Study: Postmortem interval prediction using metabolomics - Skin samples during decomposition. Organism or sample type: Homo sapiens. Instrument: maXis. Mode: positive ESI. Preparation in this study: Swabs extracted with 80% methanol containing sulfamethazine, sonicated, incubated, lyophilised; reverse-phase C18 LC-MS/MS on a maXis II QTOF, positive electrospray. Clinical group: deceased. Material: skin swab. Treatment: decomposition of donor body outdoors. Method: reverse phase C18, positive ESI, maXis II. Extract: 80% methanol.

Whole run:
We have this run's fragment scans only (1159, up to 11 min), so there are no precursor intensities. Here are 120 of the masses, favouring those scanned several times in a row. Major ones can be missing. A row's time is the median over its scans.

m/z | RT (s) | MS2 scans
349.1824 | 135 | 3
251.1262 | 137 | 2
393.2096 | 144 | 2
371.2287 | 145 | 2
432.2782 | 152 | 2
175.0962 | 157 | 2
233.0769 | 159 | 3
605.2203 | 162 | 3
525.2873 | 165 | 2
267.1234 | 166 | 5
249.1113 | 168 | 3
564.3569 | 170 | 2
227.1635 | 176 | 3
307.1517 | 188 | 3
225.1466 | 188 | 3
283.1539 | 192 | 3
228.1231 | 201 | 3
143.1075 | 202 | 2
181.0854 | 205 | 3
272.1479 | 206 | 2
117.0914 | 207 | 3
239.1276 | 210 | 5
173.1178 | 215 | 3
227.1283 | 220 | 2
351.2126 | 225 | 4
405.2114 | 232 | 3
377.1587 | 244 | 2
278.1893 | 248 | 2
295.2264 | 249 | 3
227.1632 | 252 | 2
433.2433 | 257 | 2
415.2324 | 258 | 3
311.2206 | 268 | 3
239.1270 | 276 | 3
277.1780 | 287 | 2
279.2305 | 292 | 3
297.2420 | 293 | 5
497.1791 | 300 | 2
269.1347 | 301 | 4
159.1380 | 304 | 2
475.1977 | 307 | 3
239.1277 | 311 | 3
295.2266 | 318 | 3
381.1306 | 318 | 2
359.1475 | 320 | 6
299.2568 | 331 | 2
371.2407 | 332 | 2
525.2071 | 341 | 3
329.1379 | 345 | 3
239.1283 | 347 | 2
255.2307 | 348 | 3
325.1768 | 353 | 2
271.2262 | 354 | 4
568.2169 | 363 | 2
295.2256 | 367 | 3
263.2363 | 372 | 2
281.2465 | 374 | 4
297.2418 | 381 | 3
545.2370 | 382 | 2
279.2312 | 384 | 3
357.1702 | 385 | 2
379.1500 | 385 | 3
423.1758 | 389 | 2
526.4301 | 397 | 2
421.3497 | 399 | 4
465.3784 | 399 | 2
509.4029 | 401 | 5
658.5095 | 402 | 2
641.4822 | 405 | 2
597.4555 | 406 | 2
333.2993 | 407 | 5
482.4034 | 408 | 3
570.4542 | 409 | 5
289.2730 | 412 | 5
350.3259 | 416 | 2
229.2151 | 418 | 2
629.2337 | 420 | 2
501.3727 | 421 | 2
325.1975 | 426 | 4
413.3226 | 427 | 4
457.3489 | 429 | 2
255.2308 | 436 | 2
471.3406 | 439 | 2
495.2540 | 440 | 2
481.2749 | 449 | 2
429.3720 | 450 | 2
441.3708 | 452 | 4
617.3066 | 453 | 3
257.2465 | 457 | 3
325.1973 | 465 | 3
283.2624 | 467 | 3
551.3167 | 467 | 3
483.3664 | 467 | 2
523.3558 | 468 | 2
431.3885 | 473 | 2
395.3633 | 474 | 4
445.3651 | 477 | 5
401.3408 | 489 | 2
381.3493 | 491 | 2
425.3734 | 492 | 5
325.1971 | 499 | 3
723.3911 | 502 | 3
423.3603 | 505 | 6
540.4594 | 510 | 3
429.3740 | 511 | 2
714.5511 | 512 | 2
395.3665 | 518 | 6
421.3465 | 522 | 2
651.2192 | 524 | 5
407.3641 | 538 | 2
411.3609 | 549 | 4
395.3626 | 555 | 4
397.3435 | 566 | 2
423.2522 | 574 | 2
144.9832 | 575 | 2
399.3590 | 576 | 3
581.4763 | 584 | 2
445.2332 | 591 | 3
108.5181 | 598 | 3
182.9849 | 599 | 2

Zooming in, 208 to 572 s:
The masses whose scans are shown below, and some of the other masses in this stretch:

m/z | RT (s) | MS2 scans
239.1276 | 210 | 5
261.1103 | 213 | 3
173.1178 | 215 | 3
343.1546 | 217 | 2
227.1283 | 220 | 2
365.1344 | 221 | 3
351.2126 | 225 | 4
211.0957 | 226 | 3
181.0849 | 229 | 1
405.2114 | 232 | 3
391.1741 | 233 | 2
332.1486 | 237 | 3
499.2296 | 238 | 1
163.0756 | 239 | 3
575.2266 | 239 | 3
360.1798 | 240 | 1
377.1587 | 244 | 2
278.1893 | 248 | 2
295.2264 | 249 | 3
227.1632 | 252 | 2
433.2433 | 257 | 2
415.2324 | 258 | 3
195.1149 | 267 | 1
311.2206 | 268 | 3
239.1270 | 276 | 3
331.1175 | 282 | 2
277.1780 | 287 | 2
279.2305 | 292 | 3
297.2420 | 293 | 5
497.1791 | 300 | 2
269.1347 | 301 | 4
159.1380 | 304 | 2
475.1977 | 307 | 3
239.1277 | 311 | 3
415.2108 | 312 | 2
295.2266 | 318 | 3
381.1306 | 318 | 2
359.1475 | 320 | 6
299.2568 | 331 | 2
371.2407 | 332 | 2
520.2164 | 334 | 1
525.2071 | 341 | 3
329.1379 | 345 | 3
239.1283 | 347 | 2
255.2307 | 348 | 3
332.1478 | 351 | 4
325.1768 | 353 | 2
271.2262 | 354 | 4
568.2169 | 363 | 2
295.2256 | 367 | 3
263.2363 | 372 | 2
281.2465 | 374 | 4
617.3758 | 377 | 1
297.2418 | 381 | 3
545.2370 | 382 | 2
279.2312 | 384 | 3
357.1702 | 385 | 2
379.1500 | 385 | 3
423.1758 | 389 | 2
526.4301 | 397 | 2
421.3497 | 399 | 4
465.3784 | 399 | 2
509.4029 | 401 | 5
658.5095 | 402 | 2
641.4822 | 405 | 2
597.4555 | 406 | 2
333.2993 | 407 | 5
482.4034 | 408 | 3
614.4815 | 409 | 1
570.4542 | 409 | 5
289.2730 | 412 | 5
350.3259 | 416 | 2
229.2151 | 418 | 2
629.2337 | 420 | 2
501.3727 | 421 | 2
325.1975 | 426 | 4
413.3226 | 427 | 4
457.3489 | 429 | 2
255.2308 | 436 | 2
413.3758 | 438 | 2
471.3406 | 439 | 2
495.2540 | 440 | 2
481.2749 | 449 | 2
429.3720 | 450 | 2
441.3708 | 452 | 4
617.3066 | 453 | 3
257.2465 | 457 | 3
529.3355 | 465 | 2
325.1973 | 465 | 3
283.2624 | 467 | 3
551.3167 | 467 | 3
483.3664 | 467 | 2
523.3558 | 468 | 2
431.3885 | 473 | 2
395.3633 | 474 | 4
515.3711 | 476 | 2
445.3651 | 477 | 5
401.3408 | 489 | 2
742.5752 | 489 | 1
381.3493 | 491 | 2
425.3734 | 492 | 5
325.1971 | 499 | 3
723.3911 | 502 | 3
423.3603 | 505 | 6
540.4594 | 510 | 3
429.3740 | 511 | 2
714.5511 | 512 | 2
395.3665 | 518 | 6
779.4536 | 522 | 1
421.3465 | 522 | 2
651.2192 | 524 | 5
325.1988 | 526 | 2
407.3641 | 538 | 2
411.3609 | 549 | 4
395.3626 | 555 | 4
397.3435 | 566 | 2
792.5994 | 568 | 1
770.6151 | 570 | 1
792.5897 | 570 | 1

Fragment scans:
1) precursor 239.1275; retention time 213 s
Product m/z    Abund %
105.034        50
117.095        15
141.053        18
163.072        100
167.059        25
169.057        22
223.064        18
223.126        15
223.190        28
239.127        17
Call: The ion is C13H19O4+. This scan alone may not settle the call. Much of the strong signal is not assigned to this ion.

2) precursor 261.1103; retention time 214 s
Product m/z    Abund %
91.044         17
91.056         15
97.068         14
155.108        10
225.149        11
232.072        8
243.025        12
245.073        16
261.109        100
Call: The ion is C13H18NaO4+. Another ion of the same compound would help confirm this.

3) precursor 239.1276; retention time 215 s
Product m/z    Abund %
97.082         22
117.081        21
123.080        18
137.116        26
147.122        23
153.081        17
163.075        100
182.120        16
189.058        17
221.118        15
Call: Ion formula probably C13H19O4+. This scan alone may not settle the call.

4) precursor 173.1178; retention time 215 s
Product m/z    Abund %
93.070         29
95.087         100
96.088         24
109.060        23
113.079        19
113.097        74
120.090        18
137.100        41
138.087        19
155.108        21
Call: Ion formula probably C9H17O3+. (p = 0.55).
Chance of each structure for C9H16O3 [M+H]+:
- (2,4-dimethyloxan-4-yl) acetate, CC(=O)OC1(C)CCOC(C)C1 0.11
- 3-oxo-nonanoic acid, CCCCCCC(=O)CC(=O)O 0.05
- none of these 0.84
Peak assignments:
- 93.070 = C7H9+
- 95.087 = C7H11+ (C2H6O3 lost)
- 113.097 = C7H13O+ (C2H4O2 lost)
- 155.108 = C9H15O2+ (H2O lost)

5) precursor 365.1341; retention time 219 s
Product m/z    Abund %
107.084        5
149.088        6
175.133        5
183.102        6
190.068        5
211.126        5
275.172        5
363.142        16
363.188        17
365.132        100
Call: The ion is C20H22NaO5+. Another ion of the same compound would help confirm this.

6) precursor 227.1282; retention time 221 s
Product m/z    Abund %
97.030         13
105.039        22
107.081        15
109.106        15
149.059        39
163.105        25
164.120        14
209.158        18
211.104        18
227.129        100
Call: The ion is C12H19O4+. This scan alone may not settle the call.

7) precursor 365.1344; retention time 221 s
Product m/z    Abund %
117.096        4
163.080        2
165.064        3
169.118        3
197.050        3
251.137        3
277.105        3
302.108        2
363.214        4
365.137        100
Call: The ion is C20H22NaO5+. Another ion of the same compound would help confirm this.

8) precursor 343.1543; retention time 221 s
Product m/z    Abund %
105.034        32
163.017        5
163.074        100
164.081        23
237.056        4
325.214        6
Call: Tentatively Di(propylene glycol) dibenzoate, CC(COCC(C)OC(=O)c1ccccc1)OC(=O)c1ccccc1 (C20H22O5, [M+H]+). (p = 0.58).
Chance of each structure for C20H22O5 [M+H]+:
- Di(propylene glycol) dibenzoate, CC(COCC(C)OC(=O)c1ccccc1)OC(=O)c1ccccc1 0.58
- 2-(2-benzoyloxypropoxy)propyl benzoate, CC(COC(=O)c1ccccc1)OCC(C)OC(=O)c1ccccc1 0.11
- 3-(3-benzoyloxypropoxy)propyl benzoate, O=C(OCCCOCCCOC(=O)c1ccccc1)c1ccccc1 0.10
- 2-(1-benzoyloxypropan-2-yloxy)propyl benzoate, CC(COC(=O)c1ccccc1)OC(C)COC(=O)c1ccccc1 0.09
- none of these 0.12
Peak assignments:
- 105.034 = C7H5O+
- 163.074 = C10H11O2+

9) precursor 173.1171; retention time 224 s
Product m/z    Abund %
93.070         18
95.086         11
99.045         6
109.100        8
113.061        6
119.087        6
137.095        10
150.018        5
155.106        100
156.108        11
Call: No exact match. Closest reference: delta-Decalactone, CCCCCC1CCCC(=O)O1 ([M+H]+ 171.1380), shifted by +1.9793 (+O -CH2). Formula C9H16O3, [M+H]+. The link is tentative.
Peak assignments:
- 93.070 = C7H9+
- 95.086 = C7H11+ (C2H6O3 lost)
- 99.045 = C5H7O2+ (C4H10O lost)
- 109.100 = C8H13+ (CH2O2 + H2O lost)
- 137.095 = C9H13O+ (2 H2O lost)
- 155.106 = C9H15O2+ (H2O lost)

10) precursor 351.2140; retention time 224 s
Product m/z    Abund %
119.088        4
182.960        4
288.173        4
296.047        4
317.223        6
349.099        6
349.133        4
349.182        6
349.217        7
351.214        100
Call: Ion formula probably C20H31O5+. This scan alone may not settle the call.

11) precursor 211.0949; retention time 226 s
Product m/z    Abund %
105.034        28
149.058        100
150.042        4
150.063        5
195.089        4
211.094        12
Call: The ion is C11H15O4+. This scan alone may not settle the call. Much of the strong signal is not assigned to this ion.

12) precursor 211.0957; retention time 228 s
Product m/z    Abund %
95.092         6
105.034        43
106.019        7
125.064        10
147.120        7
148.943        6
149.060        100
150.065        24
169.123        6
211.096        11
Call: [M+H]+ of C11H14O4, probably 2-(2-Hydroxyethoxy)ethyl benzoate, O=C(OCCOCCO)c1ccccc1. (p = 0.76). Likely class: Benzene and substituted derivatives. This scan alone may not settle the call.
Chance of each structure for C11H14O4 [M+H]+:
- 2-(2-Hydroxyethoxy)ethyl benzoate, O=C(OCCOCCO)c1ccccc1 0.76
- none of these 0.24
Peak assignments:
- 105.034 = C7H5O+ benzoyl
- 149.060 = C9H9O2+ (C2H6O2 lost)
- 211.096 = precursor

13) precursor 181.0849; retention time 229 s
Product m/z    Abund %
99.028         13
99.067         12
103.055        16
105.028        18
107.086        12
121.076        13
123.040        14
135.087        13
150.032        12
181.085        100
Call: The ion is C10H13O3+. This scan alone may not settle the call.

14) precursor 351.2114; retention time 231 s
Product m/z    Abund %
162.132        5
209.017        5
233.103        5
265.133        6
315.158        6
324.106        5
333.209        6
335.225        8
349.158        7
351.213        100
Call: Ion formula probably C20H31O5+. This scan alone may not settle the call.

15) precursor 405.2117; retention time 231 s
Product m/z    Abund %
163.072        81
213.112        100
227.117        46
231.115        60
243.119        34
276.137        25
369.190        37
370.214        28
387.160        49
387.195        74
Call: Precursor loses 2 H2O to 369.190.

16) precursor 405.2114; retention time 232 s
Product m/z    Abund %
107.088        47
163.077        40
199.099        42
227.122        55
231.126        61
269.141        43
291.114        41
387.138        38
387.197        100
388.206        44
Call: Unassigned.

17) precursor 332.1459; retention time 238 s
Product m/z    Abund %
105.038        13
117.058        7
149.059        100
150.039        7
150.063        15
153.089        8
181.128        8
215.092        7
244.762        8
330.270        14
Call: Likely formula C18H18O5 ([M+NH4]+, ion C18H22NO5+). This scan alone may not settle the call. (p = 0.71).
Chance of each structure for C18H18O5 [M+NH4]+:
- Diethylene glycol dibenzoate, O=C(OCCOCCOC(=O)c1ccccc1)c1ccccc1 0.32
- none of these 0.68
Peak assignments:
- 149.059 = C9H9O2+
- 150.039 = C4H8NO5+
- 215.092 = C10H15O5+

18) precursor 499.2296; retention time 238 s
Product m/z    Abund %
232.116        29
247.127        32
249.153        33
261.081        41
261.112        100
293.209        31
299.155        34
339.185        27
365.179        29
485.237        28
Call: The ion is C26H36NaO8+. Another ion of the same compound would help confirm this. Much of the strong signal is not assigned to this ion.

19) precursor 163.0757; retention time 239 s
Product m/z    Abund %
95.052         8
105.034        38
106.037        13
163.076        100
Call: Likely formula C10H10O2 ([M+H]+, ion C10H11O2+). This scan alone may not settle the call. (p = 0.77).
Chance of each structure:
- Benzoylacetone, CC(=O)CC(=O)c1ccccc1 as [M+H]+ 0.39
- Allyl benzoate, C=CCOC(=O)c1ccccc1 as [M+H]+ 0.31
- 3-hydroxypropyl benzoate, O=C(OCCCO)c1ccccc1 as [M+H-H2O]+ 0.03
- none of these 0.27
Peak assignments:
- 105.034 = C7H5O+ (C3H6O lost)
- 163.076 = precursor

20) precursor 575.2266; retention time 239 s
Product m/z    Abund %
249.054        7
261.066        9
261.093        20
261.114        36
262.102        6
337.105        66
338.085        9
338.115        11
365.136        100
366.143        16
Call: Likely formula C31H36O9 ([M+Na]+, ion C31H36NaO9+). This scan alone may not settle the call. (p = 0.74).
Peak assignments:
- 261.114 = C15H17O4+

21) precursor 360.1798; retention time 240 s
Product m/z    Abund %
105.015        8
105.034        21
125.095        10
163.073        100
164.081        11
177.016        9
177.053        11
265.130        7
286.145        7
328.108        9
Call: Ion formula probably C20H26NO5+. Much of the strong signal is not assigned to this ion.

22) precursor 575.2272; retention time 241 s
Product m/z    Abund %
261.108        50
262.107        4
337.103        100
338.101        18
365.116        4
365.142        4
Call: Ion formula probably C31H36NaO9+. (p = 0.60).
Peak assignments:
- 261.108 = C13H18NaO4+
- 337.103 = C18H18NaO5+
- 365.116 = C23H18NaO3+
- 365.142 = C22H21O5+

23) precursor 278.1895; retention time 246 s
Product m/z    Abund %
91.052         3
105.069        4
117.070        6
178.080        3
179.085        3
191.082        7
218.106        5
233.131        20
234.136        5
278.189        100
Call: The ion is C20H24N+. This scan alone may not settle the call. (p = 0.97).
Peak assignments:
- 105.069 = C8H9+
- 117.070 = C9H9+
- 179.085 = C14H11+ (C6H13N lost)
- 233.131 = C18H17+ (C2H7N lost)
- 278.189 = precursor

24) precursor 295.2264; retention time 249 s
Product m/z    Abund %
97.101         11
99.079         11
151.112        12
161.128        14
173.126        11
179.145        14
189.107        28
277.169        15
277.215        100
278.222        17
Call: The ion is C18H31O3+. (p = 0.98).
Peak assignments:
- 97.101 = C7H13+
- 151.112 = C10H15O+
- 277.215 = C18H29O2+ (H2O lost)

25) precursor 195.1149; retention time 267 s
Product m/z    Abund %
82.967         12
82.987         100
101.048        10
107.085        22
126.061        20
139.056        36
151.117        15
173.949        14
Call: Ion formula probably C8H20O3P+. This scan alone may not settle the call. Much of the strong signal is not assigned to this ion.

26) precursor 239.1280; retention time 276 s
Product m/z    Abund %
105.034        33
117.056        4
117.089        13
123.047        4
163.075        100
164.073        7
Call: Likely formula C13H18O4 ([M+H]+, ion C13H19O4+). (p = 0.97). Likely class: Benzene and substituted derivatives.
Peak assignments:
- 105.034 = C7H5O+
- 117.056 = C5H9O3+
- 163.075 = C10H11O2+ (C3H8O2 lost)

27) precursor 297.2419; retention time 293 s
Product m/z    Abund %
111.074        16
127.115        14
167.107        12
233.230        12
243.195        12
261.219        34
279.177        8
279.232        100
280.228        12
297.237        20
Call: The ion is C18H33O3+. (p = 0.92).
Peak assignments:
- 167.107 = C10H15O2+
- 243.195 = C14H27O3+ (C4H6 lost)
- 261.219 = C18H29O+ (2 H2O lost)
- 279.232 = C18H31O2+ (H2O lost)

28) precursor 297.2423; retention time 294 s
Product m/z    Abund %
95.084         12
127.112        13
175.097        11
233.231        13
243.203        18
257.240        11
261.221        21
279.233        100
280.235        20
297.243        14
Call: The ion is C18H33O3+. (p = 0.99).
Peak assignments:
- 95.084 = C7H11+
- 127.112 = C8H15O+
- 261.221 = C18H29O+ (2 H2O lost)
- 279.233 = C18H31O2+ (H2O lost)
- 297.243 = precursor

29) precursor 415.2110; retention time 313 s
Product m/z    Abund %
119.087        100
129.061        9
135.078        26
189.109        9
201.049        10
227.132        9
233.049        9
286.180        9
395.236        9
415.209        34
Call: The ion is C24H31O6+. (p = 0.92).
Peak assignments:
- 119.087 = C9H11+
- 415.209 = precursor

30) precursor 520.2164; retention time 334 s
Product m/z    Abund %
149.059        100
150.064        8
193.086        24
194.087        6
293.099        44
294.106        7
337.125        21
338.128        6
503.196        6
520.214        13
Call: Likely formula C26H30O10 ([M+NH4]+, ion C26H34NO10+). (p = 0.92). Likely class: Benzene and substituted derivatives.
Chance of each structure for C26H30O10 [M+NH4]+:
- O=C(CCC(=O)OCCOCCOC(=O)c1ccccc1)OCCOCCOC(=O)c1ccccc1 (in silico) 0.23
- none of these 0.77
Peak assignments:
- 149.059 = C9H9O2+
- 193.086 = C11H13O3+
- 293.099 = C15H17O6+
- 337.125 = C17H21O7+
- 503.196 = C26H31O10+ (NH3 lost)
- 520.214 = precursor

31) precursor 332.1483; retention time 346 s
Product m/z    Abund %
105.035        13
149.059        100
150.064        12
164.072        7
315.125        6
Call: C18H18O5, seen as [M+NH4]+; assigned to Diethylene glycol dibenzoate, O=C(OCCOCCOC(=O)c1ccccc1)c1ccccc1. (p = 0.93).
Chance of each structure for C18H18O5 [M+NH4]+:
- Diethylene glycol dibenzoate, O=C(OCCOCCOC(=O)c1ccccc1)c1ccccc1 0.93
- none of these 0.07
Peak assignments:
- 105.035 = C7H5O+ benzoyl
- 149.059 = C9H9O2+
- 164.072 = C9H10NO2+
- 315.125 = C18H19O5+ (NH3 lost)

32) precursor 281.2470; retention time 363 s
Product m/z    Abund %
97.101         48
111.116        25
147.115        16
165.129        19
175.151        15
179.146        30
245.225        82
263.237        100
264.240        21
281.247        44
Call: The ion is C18H33O2+. (p = 1.00).
Peak assignments:
- 97.101 = C7H13+
- 111.116 = C8H15+
- 147.115 = C11H15+
- 165.129 = C11H17O+
- 245.225 = C18H29+ (2 H2O lost)
- 263.237 = C18H31O+ (H2O lost)
- 281.247 = precursor

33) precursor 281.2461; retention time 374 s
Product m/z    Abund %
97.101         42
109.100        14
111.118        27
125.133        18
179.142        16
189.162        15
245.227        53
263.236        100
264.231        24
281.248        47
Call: The ion is C18H33O2+. (p = 1.00). Likely class: Fatty Acyls.
Peak assignments:
- 97.101 = C7H13+
- 109.100 = C8H13+
- 111.118 = C8H15+
- 125.133 = C9H17+
- 179.142 = C12H19O+
- 245.227 = C18H29+ (2 H2O lost)
- 263.236 = C18H31O+ (H2O lost)
- 281.248 = precursor

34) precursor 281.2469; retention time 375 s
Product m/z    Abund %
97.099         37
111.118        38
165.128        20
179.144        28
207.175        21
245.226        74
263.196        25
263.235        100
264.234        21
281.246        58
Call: The ion is C18H33O2+. (p = 1.00). Likely class: Fatty Acyls.
Peak assignments:
- 111.118 = C8H15+
- 165.128 = C11H17O+
- 179.144 = C12H19O+
- 207.175 = C14H23O+ (C4H10O lost)
- 245.226 = C18H29+ (2 H2O lost)
- 263.235 = C18H31O+ (H2O lost)
- 281.246 = precursor

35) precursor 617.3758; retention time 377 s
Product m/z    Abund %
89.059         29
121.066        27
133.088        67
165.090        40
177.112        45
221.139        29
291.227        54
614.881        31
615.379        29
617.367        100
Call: By mass alone: 89.059 C4H9O2+.

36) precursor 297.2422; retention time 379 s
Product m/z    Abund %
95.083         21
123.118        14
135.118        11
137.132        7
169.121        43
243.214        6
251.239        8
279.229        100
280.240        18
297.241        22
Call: The ion is C18H33O3+. (p = 1.00).
Peak assignments:
- 123.118 = C9H15+
- 135.118 = C10H15+
- 137.132 = C10H17+
- 169.121 = C10H17O2+
- 251.239 = C17H31O+ (CH2O2 lost)
- 279.229 = C18H31O2+ (H2O lost)
- 297.241 = precursor

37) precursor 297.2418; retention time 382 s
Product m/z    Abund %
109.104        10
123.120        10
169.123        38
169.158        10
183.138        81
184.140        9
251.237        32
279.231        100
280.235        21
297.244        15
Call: Likely formula C18H32O3 ([M+H]+, ion C18H33O3+). (p = 0.86).
Peak assignments:
- 169.123 = C10H17O2+
- 169.158 = C11H21O+
- 183.138 = C11H19O2+
- 251.237 = C17H31O+ (CH2O2 lost)
- 279.231 = C18H31O2+ (H2O lost)

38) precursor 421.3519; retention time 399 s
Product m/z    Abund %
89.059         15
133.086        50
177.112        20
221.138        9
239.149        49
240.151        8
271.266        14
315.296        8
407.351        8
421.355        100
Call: Likely formula C23H48O6 ([M+H]+, ion C23H49O6+). (p = 0.91).
Chance of each structure for C23H48O6 [M+H]+:
- 2-[2-[2-[2-(2-tridecoxyethoxy)ethoxy]ethoxy]ethoxy]ethanol, CCCCCCCCCCCCCOCCOCCOCCOCCOCCO 0.46
- CC(C)CC(C)CC(C)CC(C)COCCOCCOCCOCCOCCO 0.04
- CC(C)CC(C)CCCC(C)CCOCCOCCOCCOCCOCCO 0.03
- none of these 0.47
Peak assignments:
- 239.149 = C10H23O6+
- 271.266 = C17H35O2+
- 421.355 = precursor

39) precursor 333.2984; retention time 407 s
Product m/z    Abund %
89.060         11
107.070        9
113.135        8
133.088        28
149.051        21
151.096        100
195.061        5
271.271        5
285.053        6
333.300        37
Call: Likely formula C19H40O4 ([M+H]+, ion C19H41O4+). (p = 0.92).
Chance of each structure for C19H40O4 [M+H]+:
- 2-[2-(2-tridecoxyethoxy)ethoxy]ethanol, CCCCCCCCCCCCCOCCOCCOCCO 0.48
- 2-[2-[2-(11-methyldodecoxy)ethoxy]ethoxy]ethanol, CC(C)CCCCCCCCCCOCCOCCOCCO 0.08
- none of these 0.44
Peak assignments:
- 107.070 = C4H11O3+
- 151.096 = C6H15O4+
- 333.300 = precursor

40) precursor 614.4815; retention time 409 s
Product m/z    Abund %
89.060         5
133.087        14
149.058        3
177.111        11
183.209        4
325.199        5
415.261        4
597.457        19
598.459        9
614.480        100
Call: The ion is C31H68NO10+. (p = 0.98).
Peak assignments:
- 89.060 = C4H9O2+
- 133.087 = C6H13O3+
- 149.058 = C9H9O2+
- 177.111 = C8H17O4+
- 183.209 = C13H27+
- 597.457 = C31H65O10+ (NH3 lost)
- 614.480 = precursor

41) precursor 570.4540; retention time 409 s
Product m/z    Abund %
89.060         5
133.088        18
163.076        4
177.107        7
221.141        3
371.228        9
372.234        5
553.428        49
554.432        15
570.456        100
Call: Likely formula C29H60O9 ([M+NH4]+, ion C29H64NO9+). (p = 0.93).
Chance of each structure for C29H60O9 [M+NH4]+:
- CCCCCCCCCCCCCOCCOCCOCCOCCOCCOCCOCCOCCO 0.33
- CC(C)CCCCCCCCCCOCCOCCOCCOCCOCCOCCOCCOCCO 0.07
- none of these 0.60
Peak assignments:
- 89.060 = C4H9O2+
- 133.088 = C6H13O3+
- 163.076 = C10H11O2+
- 371.228 = C16H35O9+
- 553.428 = C29H61O9+ (NH3 lost)

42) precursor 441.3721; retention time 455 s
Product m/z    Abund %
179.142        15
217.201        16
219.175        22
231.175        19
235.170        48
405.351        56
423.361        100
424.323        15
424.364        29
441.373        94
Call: The ion is C30H49O2+. (p = 0.99).
Peak assignments:
- 179.142 = C12H19O+
- 219.175 = C15H23O+
- 231.175 = C16H23O+
- 235.170 = C15H23O2+
- 405.351 = C30H45+ (2 H2O lost)
- 423.361 = C30H47O+ (H2O lost)
- 441.373 = precursor

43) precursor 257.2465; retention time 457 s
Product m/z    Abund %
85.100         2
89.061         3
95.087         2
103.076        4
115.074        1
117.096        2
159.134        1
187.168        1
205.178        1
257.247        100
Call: The ion is C16H33O2+. (p = 0.99). Likely class: Fatty Acyls.
Chance of each structure for C16H32O2 [M+H]+:
- Methyl pentadecanoate, CCCCCCCCCCCCCCC(=O)OC 0.12
- 9,13-dimethyltetradecanoic acid, CC(C)CCCC(C)CCCCCCCC(=O)O 0.03
- none of these 0.85
Peak assignments:
- 85.100 = C6H13+
- 95.087 = C7H11+
- 103.076 = C5H11O2+
- 115.074 = C6H11O2+
- 187.168 = C11H23O2+ (C5H10 lost)
- 257.247 = precursor

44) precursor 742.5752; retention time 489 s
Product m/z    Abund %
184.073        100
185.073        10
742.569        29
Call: Lipid: PC O-34:3 (C42H80NO7P, [M+H]+).
Peak assignments:
- 184.073 = C5H15NO4P+
- 742.569 = precursor

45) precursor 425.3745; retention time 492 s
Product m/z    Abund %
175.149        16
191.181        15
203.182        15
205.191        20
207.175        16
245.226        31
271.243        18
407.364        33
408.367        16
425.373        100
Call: The ion is C30H49O+. (p = 0.99).
Chance of each structure for C30H52O3 [M+H-2H2O]+:
- Protopanaxadiol, CC(C)=CCCC(C)(O)C1CCC2(C)C1C(O)CC1C3(C)CCC(O)C(C)(C)C3CCC12C 0.24
- none of these 0.76
Peak assignments:
- 175.149 = C13H19+
- 191.181 = C14H23+
- 207.175 = C14H23O+
- 245.226 = C18H29+
- 271.243 = C20H31+
- 407.364 = C30H47+ (H2O lost)
- 425.373 = precursor

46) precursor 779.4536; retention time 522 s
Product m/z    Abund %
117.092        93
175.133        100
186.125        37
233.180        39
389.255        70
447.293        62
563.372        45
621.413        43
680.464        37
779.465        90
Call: Unknown.

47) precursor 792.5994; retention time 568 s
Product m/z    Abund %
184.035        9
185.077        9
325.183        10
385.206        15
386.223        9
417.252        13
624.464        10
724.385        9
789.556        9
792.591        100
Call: A weak lead: HexCer 38:2;O3, C44H83NO9, [M+Na]+. Another ion of the same compound would help confirm this. (p = 0.56).
Peak assignments:
- 185.077 = C7H14NaO4+
- 792.591 = precursor

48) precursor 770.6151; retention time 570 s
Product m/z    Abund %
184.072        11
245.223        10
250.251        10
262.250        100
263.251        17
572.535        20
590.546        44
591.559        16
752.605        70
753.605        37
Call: Appears at about the same time as scan 47, and the two masses fit one molecule, C44H83NO9, as [M+Na]+ there and [M+H]+ here. The ion is then C44H84NO9+.
Peak assignments:
- 250.251 = C17H32N+
- 262.250 = C18H32N+
- 572.535 = C38H70NO2+
- 590.546 = C38H72NO3+
- 752.605 = C44H82NO8+ (H2O lost)

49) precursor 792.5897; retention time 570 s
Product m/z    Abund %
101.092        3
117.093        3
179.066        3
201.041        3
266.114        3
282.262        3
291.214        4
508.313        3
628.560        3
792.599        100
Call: [M+H]+ of PC O-38:6, C46H82NO7P (rule-based lipid annotation).
Peak assignments:
- 266.114 = C10H21NO5P+
- 792.599 = precursor

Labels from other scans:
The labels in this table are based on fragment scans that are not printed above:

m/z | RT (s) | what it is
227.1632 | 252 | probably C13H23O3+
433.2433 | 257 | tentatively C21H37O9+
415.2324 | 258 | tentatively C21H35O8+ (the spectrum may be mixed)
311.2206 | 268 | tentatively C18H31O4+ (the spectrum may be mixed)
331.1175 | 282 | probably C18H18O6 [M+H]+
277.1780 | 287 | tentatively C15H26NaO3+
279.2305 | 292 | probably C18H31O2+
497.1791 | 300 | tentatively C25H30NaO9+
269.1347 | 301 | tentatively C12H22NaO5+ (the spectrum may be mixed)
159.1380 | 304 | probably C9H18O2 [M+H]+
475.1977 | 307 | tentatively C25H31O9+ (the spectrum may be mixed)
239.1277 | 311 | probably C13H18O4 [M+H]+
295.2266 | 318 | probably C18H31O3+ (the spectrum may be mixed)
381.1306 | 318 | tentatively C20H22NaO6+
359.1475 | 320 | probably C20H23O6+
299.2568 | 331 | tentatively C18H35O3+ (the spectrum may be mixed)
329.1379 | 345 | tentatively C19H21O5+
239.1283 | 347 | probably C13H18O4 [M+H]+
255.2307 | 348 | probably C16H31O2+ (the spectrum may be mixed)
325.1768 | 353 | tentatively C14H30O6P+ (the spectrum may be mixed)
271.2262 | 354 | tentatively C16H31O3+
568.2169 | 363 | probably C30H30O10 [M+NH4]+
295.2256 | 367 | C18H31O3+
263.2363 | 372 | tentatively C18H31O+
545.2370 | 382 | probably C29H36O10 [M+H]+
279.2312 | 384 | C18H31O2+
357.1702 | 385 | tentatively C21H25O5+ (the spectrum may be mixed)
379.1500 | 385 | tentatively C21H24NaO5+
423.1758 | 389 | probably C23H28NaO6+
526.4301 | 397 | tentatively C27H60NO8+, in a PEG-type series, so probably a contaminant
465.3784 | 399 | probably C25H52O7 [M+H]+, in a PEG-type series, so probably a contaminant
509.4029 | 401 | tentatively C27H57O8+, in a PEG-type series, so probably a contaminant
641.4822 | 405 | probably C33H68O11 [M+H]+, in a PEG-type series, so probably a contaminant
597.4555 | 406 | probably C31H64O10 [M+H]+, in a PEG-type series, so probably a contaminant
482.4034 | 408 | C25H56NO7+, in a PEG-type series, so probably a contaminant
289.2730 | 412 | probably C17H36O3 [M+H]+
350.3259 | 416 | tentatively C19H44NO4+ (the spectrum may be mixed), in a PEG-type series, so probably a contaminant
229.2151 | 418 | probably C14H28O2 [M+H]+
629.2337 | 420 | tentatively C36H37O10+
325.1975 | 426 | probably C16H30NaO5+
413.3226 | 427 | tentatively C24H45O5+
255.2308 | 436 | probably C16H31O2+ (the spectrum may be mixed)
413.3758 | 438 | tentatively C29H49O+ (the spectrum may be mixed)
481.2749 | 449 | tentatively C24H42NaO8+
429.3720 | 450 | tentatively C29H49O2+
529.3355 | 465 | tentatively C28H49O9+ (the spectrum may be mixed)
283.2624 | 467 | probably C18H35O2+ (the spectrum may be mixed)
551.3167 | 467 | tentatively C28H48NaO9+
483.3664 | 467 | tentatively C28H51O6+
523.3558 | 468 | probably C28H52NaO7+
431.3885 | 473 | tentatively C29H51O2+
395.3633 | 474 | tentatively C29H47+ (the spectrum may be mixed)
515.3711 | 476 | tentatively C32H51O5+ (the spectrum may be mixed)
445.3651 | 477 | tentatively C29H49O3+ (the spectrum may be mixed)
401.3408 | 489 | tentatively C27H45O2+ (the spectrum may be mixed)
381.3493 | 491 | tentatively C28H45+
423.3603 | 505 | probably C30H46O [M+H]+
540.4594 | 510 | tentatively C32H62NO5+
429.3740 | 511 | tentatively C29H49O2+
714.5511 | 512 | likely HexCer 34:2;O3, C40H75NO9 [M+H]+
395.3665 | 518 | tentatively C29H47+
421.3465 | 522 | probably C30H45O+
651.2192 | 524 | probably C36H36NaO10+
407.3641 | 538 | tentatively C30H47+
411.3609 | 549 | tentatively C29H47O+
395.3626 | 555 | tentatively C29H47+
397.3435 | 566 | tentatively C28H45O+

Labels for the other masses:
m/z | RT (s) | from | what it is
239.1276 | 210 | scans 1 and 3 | probably C13H19O4+ (the spectrum may be mixed)
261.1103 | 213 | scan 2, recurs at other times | probably C13H18NaO4+ (perhaps background, or a peak's tail)
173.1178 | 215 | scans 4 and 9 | probably C9H16O3 [M+H]+
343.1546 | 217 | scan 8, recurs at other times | tentatively Di(propylene glycol) dibenzoate, C20H22O5 [M+H]+, usually a lab contaminant (perhaps background, or a peak's tail)
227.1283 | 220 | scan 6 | probably C12H19O4+
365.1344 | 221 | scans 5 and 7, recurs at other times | probably C20H22NaO5+ (perhaps background, or a peak's tail)
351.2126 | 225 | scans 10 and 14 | tentatively C20H31O5+
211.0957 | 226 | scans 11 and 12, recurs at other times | likely 2-(2-Hydroxyethoxy)ethyl benzoate, C11H14O4 [M+H]+, usually a lab contaminant (perhaps background, or a peak's tail)
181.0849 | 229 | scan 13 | probably C10H13O3+
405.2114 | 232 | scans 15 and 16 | not assigned
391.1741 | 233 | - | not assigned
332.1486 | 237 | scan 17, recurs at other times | probably C18H18O5 [M+NH4]+ (perhaps background, or a peak's tail)
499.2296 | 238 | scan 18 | probably C26H36NaO8+ (the spectrum may be mixed)
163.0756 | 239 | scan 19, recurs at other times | probably C10H10O2 [M+H]+ (perhaps background, or a peak's tail)
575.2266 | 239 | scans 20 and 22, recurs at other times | probably C31H36O9 [M+Na]+ (perhaps background, or a peak's tail)
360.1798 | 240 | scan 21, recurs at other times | tentatively C20H26NO5+ (the spectrum may be mixed) (perhaps background, or a peak's tail)
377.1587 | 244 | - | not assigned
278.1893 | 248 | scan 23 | probably C20H24N+
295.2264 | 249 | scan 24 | C18H31O3+
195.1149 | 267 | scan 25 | tentatively C8H20O3P+ (the spectrum may be mixed)
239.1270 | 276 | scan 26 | probably C13H18O4 [M+H]+
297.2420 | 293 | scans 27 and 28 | C18H33O3+
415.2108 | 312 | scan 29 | C24H31O6+
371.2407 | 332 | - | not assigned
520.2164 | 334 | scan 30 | probably C26H30O10 [M+NH4]+
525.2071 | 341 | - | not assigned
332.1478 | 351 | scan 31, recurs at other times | Diethylene glycol dibenzoate, C18H18O5 [M+NH4]+, usually a lab contaminant (perhaps background, or a peak's tail)
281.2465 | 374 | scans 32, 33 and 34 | C18H33O2+
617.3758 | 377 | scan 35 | not assigned
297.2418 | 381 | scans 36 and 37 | probably C18H32O3 [M+H]+
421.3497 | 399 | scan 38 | probably C23H48O6 [M+H]+, in a PEG-type series, so probably a contaminant
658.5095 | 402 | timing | probably [M+NH4]+ of the molecule that gives 641.4822 (C33H68O11), in a PEG-type series, so probably a contaminant
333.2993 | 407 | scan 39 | probably C19H40O4 [M+H]+
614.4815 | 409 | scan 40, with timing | probably [M+NH4]+ of the molecule that gives 597.4555 (C31H64O10), in a PEG-type series, so probably a contaminant
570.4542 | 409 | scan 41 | probably C29H60O9 [M+NH4]+, in a PEG-type series, so probably a contaminant
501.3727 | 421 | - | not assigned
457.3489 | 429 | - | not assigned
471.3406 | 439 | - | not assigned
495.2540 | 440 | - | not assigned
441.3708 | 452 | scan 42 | C30H49O2+
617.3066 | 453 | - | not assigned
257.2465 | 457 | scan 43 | C16H33O2+
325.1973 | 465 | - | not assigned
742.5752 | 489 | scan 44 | PC O-34:3, C42H80NO7P [M+H]+
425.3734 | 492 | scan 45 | C30H49O+
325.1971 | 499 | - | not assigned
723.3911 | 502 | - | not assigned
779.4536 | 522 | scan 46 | not assigned
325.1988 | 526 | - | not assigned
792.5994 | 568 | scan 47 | tentatively HexCer 38:2;O3, C44H83NO9 [M+Na]+
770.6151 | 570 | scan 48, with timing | probably [M+H]+ of the molecule that gives 792.5994 (tentatively HexCer 38:2;O3)
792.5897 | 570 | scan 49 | PC O-38:6, C46H82NO7P [M+H]+

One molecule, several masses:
- At 405 s, 2 masses probably come from one molecule, C33H68O11, in a PEG-type series, so probably a contaminant: 641.4822 [M+H]+ and 658.5095 [M+NH4]+.
- At 406 s, 2 masses probably come from one molecule, C31H64O10, in a PEG-type series, so probably a contaminant: 597.4555 [M+H]+ and 614.4815 [M+NH4]+.
- At 568 s, 2 masses probably come from one molecule, tentatively HexCer 38:2;O3 (C44H83NO9): 792.5994 [M+Na]+ and 770.6151 [M+H]+.